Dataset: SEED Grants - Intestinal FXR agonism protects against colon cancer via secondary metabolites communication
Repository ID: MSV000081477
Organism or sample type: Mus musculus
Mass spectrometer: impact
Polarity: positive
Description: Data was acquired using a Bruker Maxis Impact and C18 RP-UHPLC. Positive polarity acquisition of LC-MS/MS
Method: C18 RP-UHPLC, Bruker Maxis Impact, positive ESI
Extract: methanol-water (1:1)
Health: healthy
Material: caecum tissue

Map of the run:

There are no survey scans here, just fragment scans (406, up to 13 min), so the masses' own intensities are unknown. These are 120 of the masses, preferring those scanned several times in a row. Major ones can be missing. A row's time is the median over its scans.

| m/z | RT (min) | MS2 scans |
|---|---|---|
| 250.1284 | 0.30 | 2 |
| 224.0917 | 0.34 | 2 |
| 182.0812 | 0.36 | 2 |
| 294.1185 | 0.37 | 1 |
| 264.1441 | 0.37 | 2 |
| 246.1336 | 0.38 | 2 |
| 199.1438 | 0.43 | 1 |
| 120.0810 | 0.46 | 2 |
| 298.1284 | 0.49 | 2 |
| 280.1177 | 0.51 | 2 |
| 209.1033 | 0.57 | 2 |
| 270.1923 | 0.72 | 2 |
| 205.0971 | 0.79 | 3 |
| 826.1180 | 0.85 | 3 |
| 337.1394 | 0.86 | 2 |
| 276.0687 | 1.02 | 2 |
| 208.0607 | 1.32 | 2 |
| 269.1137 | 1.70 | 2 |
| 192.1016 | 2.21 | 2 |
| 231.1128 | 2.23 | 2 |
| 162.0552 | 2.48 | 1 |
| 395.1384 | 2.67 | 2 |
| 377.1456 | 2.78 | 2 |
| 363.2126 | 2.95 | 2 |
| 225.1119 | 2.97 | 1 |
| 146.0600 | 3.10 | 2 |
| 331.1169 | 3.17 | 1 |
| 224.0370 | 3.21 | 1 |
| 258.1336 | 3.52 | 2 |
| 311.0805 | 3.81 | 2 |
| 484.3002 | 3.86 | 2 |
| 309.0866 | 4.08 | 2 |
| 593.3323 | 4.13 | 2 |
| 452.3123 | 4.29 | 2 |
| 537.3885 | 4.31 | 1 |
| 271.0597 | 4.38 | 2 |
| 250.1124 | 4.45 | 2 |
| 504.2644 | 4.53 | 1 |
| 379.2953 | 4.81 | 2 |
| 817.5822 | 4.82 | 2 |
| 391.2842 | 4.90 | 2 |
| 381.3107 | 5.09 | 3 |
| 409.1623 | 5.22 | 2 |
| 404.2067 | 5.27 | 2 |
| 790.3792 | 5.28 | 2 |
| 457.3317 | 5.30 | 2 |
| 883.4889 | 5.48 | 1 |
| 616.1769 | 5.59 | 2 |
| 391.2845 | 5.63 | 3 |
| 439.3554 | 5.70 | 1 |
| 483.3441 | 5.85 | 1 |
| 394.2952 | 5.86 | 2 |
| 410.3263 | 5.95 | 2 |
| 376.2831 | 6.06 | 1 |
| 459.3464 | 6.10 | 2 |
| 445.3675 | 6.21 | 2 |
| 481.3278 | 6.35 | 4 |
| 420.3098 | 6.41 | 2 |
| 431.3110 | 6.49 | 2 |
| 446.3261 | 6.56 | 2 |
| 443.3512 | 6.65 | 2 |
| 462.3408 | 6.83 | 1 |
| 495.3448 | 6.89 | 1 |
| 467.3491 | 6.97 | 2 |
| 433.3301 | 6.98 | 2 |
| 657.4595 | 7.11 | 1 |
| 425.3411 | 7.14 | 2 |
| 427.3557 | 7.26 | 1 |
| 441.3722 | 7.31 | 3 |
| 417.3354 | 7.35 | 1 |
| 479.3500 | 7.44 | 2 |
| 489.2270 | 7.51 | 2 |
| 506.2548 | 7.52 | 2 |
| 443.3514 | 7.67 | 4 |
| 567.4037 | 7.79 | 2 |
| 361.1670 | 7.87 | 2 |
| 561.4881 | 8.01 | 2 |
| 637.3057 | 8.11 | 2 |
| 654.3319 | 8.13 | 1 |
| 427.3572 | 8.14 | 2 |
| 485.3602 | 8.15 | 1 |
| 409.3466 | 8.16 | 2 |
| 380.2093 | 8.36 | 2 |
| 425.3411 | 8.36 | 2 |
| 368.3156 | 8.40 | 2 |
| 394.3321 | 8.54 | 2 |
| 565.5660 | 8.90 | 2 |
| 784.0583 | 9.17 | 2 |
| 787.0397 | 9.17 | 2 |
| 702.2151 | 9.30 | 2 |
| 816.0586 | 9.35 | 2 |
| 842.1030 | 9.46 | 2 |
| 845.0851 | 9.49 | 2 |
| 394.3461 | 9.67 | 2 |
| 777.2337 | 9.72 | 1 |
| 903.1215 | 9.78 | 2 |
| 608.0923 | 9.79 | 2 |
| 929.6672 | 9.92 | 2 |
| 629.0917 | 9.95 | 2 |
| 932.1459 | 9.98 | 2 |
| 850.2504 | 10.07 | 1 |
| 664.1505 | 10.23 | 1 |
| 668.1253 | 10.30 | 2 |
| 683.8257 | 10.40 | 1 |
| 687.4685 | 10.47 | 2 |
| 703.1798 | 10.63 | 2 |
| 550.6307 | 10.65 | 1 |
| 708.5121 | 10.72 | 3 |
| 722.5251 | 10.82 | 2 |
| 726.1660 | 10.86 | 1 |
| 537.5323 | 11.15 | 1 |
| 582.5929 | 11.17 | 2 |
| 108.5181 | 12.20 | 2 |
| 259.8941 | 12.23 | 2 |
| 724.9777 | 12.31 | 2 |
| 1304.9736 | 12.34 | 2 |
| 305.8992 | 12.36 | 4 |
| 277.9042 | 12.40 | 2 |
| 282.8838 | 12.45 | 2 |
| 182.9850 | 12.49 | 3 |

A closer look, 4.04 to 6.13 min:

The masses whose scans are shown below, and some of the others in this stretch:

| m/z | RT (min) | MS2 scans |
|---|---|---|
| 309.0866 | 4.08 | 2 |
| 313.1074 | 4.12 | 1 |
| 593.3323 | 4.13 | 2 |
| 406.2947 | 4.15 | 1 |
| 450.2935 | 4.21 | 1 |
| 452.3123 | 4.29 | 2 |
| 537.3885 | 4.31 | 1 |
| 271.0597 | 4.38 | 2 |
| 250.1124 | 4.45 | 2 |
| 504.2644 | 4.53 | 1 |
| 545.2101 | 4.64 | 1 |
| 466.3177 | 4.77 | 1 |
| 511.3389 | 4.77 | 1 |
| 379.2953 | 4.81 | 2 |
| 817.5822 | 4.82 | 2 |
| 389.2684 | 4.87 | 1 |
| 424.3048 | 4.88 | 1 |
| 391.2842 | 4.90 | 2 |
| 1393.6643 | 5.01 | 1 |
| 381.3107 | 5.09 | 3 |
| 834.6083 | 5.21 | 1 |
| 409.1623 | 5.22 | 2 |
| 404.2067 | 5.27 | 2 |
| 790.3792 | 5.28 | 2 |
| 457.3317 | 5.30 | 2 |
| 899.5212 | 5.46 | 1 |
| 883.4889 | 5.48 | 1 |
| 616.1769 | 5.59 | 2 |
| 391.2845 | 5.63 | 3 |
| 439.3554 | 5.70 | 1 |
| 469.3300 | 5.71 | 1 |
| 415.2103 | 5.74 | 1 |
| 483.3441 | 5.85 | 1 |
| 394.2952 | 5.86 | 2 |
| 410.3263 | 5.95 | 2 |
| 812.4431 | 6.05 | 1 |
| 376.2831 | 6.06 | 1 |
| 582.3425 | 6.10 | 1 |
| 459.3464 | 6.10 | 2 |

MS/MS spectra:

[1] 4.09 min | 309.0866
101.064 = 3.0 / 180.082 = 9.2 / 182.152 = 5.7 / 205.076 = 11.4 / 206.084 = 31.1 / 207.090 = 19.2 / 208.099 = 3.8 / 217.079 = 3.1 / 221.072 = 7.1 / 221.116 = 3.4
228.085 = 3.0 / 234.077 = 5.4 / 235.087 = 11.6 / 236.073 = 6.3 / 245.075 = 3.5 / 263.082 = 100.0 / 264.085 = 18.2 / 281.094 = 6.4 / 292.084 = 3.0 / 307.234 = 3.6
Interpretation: [M+H]+ of C17H12N2O4, probably Flazin, O=C(O)c1cc2c([nH]c3ccccc32)c(-c2ccc(CO)o2)n1. Likely class: Harmala alkaloids.
Ranked candidates for C17H12N2O4 [M+H]+: Flazin, O=C(O)c1cc2c([nH]c3ccccc32)c(-c2ccc(CO)o2)n1 0.78; something else 0.22
Annotated peaks: 205.076 C14H9N2+; 206.084 C14H10N2+•; 221.072 C14H9N2O+; 235.087 C15H11N2O+; 263.082 C16H11N2O2+

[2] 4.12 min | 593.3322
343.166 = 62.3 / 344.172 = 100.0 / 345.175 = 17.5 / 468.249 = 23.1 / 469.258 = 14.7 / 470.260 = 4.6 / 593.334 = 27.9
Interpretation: C33H45N4O6+; most likely C33H44N4O6 as [M+H]+. No structure assigned. Likely class: Tetrapyrroles and derivatives.
Ranked candidates for C33H44N4O6 [M+H]+: CCC1=C(C)C(=O)NC1CC1=NC(=Cc2[nH]c(CC3NC(=O)C(CC)C3C)c(C)c2CCC(=O)O)C(CCC(=O)O)=C1C (in silico) 0.12; CCC=C(C)C(Cc1[nH]c(C=C2N=C(CC3NC(=O)C(C)=C3CC)C(C)=C2CCC(=O)O)c(CCC(=O)O)c1C)NC=O 0.04; something else 0.84
Annotated peaks: 343.166 C19H23N2O4+; 344.172 C19H24N2O4+•; 468.249 C26H34N3O5+; 469.258 C28H37O6+; 593.334 C33H45N4O6+ (precursor)

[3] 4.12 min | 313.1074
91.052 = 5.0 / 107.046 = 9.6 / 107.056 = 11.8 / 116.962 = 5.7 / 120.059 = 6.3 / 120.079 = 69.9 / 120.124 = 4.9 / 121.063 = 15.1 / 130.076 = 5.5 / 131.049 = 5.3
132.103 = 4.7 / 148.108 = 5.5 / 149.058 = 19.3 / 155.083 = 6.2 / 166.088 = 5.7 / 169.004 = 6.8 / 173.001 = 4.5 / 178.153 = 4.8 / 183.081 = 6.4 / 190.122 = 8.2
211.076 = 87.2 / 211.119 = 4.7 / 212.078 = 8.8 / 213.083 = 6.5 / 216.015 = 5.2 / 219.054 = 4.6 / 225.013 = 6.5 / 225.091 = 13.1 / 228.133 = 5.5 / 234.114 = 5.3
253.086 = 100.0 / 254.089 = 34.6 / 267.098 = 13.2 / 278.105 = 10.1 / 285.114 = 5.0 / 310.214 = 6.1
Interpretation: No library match. No formula scored well. Losses from the precursor: C2H4O2 to 253.086. By mass alone: 148.108 C5H14N3O2+.

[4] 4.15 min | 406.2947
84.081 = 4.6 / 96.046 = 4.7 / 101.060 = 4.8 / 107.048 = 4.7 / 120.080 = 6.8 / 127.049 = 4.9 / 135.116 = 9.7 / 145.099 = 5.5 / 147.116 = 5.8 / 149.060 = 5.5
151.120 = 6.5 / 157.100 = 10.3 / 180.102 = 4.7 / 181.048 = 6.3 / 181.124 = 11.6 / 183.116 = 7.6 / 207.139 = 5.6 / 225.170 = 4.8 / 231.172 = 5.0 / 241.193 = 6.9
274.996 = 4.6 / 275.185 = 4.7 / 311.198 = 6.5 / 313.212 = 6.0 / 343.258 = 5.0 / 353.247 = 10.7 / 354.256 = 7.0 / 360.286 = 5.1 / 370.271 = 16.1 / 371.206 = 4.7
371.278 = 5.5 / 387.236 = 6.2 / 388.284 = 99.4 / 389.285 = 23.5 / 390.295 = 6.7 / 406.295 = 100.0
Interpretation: Ion formula probably C24H40NO4+.
Ranked candidates for C24H39NO4 [M+H]+: CC(CCC(=O)O)C1CCC2C3C(=NO)CC4CC(O)CCC4(C)C3CCC12C 0.10; something else 0.90
Annotated peaks: 84.081 C5H10N+; 101.060 C5H9O2+; 120.080 C8H10N+; 135.116 C10H15+; 149.060 C9H9O2+; 180.102 C10H14NO2+; 183.116 C14H15+; 353.247 C24H33O2+; 388.284 C24H38NO3+; 406.295 C24H40NO4+ (precursor)

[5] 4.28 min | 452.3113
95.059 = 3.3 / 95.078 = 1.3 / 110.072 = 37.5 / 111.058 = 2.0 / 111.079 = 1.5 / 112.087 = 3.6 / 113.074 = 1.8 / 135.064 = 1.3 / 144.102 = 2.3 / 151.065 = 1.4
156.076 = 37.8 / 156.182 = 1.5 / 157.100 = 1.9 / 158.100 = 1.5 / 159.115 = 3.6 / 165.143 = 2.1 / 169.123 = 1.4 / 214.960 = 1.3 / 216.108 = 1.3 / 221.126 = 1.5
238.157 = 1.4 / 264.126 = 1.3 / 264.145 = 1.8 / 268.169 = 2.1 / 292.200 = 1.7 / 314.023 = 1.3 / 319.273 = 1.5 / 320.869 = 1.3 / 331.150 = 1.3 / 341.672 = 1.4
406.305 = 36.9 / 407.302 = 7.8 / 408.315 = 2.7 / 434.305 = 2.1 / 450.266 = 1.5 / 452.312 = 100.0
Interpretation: C24H42N3O5+; most likely C24H41N3O5 as [M+H]+. No structure assigned. This scan alone may not settle the call.
Ranked candidates for C24H41N3O5 [M+H]+: O=C(O)CCCCCCCCCCCCCCCCC(=O)NC(Cc1cnc[nH]1)C(=O)O (in silico) 0.17; something else 0.83
Annotated peaks: 110.072 C5H8N3+; 112.087 C5H10N3+; 144.102 C7H14NO2+; 156.076 C6H10N3O2+; 157.100 C12H13+

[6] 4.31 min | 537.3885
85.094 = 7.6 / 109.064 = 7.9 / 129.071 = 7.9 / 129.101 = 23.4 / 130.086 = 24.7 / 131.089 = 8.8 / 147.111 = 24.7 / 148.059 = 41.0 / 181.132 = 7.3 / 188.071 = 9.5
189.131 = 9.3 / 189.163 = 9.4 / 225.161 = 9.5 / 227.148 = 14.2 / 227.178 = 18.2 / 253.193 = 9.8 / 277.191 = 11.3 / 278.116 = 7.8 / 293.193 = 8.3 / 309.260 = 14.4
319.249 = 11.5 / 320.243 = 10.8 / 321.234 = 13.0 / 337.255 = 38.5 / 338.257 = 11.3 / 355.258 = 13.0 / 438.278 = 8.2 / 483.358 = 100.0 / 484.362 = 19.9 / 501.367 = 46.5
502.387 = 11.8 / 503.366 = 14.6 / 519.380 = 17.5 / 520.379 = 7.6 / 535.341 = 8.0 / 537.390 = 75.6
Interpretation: C30H53N2O6+; most likely C30H52N2O6 as [M+H]+. No structure assigned.

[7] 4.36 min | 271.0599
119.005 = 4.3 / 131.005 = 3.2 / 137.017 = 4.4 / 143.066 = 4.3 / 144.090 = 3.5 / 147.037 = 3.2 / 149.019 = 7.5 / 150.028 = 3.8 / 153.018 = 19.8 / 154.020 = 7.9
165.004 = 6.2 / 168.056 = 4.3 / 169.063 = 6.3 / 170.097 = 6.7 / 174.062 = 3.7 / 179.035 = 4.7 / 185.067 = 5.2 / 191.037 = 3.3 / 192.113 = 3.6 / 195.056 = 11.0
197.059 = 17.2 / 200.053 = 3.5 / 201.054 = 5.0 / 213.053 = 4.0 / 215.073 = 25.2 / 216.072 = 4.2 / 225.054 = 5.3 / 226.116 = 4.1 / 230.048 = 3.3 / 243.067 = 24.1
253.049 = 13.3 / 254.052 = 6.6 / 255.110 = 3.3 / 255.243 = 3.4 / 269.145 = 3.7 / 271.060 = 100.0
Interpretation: The ion is C15H11O5+.

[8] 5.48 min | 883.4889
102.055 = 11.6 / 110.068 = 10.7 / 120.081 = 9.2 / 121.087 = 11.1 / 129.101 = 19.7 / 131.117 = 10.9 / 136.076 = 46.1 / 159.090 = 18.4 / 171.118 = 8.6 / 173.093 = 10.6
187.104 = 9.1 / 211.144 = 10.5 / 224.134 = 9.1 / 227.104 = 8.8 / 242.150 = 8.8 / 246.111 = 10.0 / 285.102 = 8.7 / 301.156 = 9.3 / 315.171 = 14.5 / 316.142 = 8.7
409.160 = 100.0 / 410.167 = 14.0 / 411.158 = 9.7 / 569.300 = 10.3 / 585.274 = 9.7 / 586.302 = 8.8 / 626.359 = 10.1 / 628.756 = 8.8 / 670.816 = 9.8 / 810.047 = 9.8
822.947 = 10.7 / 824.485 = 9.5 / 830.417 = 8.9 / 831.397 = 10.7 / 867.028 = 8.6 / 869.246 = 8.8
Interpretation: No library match. No formula scored well. By mass alone: 136.076 C8H10NO+, 120.081 C8H10N+, 102.055 C4H8NO2+. Possible markers: 136.076 (tyrosine immonium).

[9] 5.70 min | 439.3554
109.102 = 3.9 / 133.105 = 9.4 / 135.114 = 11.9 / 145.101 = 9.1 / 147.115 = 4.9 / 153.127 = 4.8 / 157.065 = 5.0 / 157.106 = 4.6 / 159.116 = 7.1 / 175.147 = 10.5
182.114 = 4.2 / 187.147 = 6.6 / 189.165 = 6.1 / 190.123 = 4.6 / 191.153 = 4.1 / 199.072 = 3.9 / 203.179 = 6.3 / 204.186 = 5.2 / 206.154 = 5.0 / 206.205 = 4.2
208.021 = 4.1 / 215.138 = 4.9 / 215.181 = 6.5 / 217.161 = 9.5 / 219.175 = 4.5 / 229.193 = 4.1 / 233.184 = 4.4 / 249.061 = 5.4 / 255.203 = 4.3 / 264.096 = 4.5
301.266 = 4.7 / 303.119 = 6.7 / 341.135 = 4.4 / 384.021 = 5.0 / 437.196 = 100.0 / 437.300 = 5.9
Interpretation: The ion is C30H47O2+. This scan alone may not settle the call. Much of the strong signal is not assigned to this ion.

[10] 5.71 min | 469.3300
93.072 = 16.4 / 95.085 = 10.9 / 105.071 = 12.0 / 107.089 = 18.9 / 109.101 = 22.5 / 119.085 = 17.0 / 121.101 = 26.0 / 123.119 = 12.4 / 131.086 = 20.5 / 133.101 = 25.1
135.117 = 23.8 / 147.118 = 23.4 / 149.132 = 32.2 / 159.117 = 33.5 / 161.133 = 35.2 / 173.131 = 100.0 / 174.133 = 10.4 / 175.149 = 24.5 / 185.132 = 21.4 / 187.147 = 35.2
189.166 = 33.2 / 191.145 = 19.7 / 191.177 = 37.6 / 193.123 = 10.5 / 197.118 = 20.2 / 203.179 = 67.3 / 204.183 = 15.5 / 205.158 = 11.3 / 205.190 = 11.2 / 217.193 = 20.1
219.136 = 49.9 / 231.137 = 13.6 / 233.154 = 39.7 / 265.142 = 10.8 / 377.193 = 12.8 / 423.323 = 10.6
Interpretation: The ion is C30H45O4+. Likely class: Prenol lipids.
Annotated peaks: 95.085 C7H11+; 105.071 C8H9+; 109.101 C8H13+; 119.085 C9H11+; 121.101 C9H13+; 131.086 C10H11+; 133.101 C10H13+; 135.117 C10H15+; 147.118 C11H15+; 149.132 C11H17+; 159.117 C12H15+; 161.133 C12H17+; 175.149 C13H19+; 193.123 C12H17O2+; 197.118 C11H17O3+; 203.179 C15H23+; 205.158 C14H21O+; 231.137 C15H19O2+; 233.154 C15H21O2+

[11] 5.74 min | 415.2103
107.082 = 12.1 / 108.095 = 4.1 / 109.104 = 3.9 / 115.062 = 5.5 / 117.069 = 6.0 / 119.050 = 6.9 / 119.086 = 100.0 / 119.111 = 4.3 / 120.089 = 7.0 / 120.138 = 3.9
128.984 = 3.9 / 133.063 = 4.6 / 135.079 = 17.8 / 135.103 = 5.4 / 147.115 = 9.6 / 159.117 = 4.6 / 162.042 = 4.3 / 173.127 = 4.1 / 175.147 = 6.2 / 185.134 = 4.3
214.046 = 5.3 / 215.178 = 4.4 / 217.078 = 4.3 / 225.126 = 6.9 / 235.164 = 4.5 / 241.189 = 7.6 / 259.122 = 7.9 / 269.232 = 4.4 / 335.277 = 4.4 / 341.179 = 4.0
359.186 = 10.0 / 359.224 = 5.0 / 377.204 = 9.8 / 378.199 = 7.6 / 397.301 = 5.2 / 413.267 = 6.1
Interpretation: The ion is C24H31O6+. This scan alone may not settle the call.
Annotated peaks: 119.050 C8H7O+; 119.086 C9H11+; 159.117 C12H15+; 359.186 C21H27O5+

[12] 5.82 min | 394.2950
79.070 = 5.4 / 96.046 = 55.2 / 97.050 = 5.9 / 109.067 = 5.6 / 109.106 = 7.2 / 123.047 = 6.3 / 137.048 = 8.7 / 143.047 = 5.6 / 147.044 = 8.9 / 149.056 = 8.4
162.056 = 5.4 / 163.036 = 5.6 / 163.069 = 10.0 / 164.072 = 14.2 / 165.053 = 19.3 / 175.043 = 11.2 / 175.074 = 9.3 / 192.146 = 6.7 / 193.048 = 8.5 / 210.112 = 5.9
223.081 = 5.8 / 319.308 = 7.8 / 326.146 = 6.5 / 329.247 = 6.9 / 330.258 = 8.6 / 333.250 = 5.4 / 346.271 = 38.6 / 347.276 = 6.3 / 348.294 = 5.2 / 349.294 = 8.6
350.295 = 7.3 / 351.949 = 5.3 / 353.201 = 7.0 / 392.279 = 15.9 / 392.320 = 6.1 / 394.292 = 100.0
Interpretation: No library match. No formula scored well.

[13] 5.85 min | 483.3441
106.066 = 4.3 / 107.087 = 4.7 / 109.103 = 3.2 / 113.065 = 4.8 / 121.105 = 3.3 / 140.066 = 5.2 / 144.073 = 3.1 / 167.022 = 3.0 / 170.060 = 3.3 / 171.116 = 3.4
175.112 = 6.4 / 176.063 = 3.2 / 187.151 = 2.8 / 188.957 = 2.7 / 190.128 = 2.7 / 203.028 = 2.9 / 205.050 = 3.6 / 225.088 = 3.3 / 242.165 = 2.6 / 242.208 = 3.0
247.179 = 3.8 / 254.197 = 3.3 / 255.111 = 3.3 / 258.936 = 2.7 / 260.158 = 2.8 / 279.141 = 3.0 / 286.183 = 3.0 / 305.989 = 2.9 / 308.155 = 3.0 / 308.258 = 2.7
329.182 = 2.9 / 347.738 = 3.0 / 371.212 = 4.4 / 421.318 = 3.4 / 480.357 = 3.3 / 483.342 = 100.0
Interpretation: Ion formula probably C29H48NaO4+.

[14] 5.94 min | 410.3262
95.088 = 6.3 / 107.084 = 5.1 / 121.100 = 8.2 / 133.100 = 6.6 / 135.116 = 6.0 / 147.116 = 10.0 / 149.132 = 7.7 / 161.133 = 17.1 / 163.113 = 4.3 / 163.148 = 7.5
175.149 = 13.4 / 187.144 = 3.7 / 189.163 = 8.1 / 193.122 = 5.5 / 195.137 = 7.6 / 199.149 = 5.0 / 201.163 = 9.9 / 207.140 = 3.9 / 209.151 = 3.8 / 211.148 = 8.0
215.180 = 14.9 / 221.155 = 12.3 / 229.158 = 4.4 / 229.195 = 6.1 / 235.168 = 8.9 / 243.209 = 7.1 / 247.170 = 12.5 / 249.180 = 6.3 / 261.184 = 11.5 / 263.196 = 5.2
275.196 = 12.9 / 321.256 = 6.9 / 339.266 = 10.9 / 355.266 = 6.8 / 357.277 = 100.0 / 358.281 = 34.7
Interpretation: The ion is C24H44NO4+. This scan alone may not settle the call.

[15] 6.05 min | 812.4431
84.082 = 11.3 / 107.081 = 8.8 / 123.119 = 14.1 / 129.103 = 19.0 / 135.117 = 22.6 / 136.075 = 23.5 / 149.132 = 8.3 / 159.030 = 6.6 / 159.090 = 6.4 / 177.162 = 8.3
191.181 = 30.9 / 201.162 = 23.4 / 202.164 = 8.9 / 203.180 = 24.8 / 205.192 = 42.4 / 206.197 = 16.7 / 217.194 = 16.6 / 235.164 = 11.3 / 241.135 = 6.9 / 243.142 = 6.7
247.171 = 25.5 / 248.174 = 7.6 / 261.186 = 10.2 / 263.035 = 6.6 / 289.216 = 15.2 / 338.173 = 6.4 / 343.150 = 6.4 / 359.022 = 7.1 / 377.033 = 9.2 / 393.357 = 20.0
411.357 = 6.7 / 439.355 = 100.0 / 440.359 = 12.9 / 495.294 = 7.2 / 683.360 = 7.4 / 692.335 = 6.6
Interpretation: Ion formula probably C41H66NO15+. This scan alone may not settle the call.

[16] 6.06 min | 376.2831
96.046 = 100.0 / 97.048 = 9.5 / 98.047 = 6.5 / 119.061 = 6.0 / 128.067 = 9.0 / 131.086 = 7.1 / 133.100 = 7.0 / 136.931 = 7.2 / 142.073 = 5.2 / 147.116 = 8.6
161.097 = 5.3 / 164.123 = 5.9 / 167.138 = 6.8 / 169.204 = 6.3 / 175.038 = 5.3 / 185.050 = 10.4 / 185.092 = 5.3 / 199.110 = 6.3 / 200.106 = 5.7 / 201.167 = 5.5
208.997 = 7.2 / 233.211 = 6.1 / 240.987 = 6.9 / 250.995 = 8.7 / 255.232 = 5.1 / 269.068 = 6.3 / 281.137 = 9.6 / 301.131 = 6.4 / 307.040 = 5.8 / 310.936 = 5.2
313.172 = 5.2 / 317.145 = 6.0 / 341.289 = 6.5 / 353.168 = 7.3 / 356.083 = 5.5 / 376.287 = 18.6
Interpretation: Ion formula probably C23H38NO3+. This scan alone may not settle the call. Much of the strong signal is not assigned to this ion.

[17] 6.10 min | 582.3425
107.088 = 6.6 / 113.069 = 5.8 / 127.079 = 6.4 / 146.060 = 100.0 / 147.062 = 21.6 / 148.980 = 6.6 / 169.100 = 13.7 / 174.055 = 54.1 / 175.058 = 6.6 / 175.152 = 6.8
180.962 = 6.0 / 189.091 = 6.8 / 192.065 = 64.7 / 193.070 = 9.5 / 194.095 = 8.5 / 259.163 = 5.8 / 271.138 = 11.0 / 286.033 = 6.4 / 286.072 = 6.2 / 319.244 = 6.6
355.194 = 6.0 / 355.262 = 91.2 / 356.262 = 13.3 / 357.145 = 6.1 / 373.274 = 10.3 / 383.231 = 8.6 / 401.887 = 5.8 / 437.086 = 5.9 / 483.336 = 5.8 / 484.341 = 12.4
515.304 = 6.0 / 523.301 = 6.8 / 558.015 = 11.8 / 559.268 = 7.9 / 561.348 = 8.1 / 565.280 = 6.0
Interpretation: The ion is C34H48NO7+. This scan alone may not settle the call.

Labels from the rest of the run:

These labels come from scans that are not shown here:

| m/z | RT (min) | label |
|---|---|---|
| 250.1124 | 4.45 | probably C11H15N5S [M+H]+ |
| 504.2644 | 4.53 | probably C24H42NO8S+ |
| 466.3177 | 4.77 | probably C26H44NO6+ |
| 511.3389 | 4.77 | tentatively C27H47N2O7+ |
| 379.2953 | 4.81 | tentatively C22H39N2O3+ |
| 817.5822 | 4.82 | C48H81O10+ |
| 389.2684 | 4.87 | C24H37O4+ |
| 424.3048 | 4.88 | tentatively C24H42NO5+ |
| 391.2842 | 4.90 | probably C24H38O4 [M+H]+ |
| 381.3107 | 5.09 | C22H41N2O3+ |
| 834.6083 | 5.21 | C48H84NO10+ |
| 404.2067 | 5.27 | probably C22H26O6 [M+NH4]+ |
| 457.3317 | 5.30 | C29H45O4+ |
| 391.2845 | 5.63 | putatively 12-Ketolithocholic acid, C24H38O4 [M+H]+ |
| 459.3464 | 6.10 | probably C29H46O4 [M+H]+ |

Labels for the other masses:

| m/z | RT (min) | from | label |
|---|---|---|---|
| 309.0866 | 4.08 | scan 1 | likely Flazin, C17H12N2O4 [M+H]+ |
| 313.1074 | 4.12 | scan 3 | unassigned |
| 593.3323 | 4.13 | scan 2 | probably C33H44N4O6 [M+H]+ |
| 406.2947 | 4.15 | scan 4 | tentatively C24H40NO4+ |
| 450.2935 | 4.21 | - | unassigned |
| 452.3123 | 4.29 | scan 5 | probably C24H41N3O5 [M+H]+ |
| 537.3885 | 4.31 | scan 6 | probably C30H52N2O6 [M+H]+ |
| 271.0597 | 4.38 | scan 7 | probably C15H11O5+ |
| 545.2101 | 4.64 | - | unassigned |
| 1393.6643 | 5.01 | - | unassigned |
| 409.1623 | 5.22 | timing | probably [M+Na]+ of the molecule that gives 404.2067 (C22H26O6) |
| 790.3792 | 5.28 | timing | probably [2M+NH4]+ of the molecule that gives 404.2067 (C22H26O6) |
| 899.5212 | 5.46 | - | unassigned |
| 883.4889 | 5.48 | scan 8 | unassigned |
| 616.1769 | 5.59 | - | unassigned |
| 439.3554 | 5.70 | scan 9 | probably C30H47O2+ (the spectrum may be mixed) |
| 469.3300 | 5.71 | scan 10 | C30H45O4+ |
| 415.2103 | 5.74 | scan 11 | probably C24H31O6+ |
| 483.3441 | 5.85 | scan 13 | tentatively C29H48NaO4+ |
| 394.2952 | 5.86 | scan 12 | unassigned |
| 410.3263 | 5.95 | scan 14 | probably C24H44NO4+ |
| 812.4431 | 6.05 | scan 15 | tentatively C41H66NO15+ |
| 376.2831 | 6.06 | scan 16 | tentatively C23H38NO3+ (the spectrum may be mixed) |
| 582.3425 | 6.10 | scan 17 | probably C34H48NO7+ |

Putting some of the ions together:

- At 5.27 min, 3 masses probably come from one molecule, C22H26O6: 404.2067 [M+NH4]+, 409.1623 [M+Na]+ and 790.3792 [2M+NH4]+.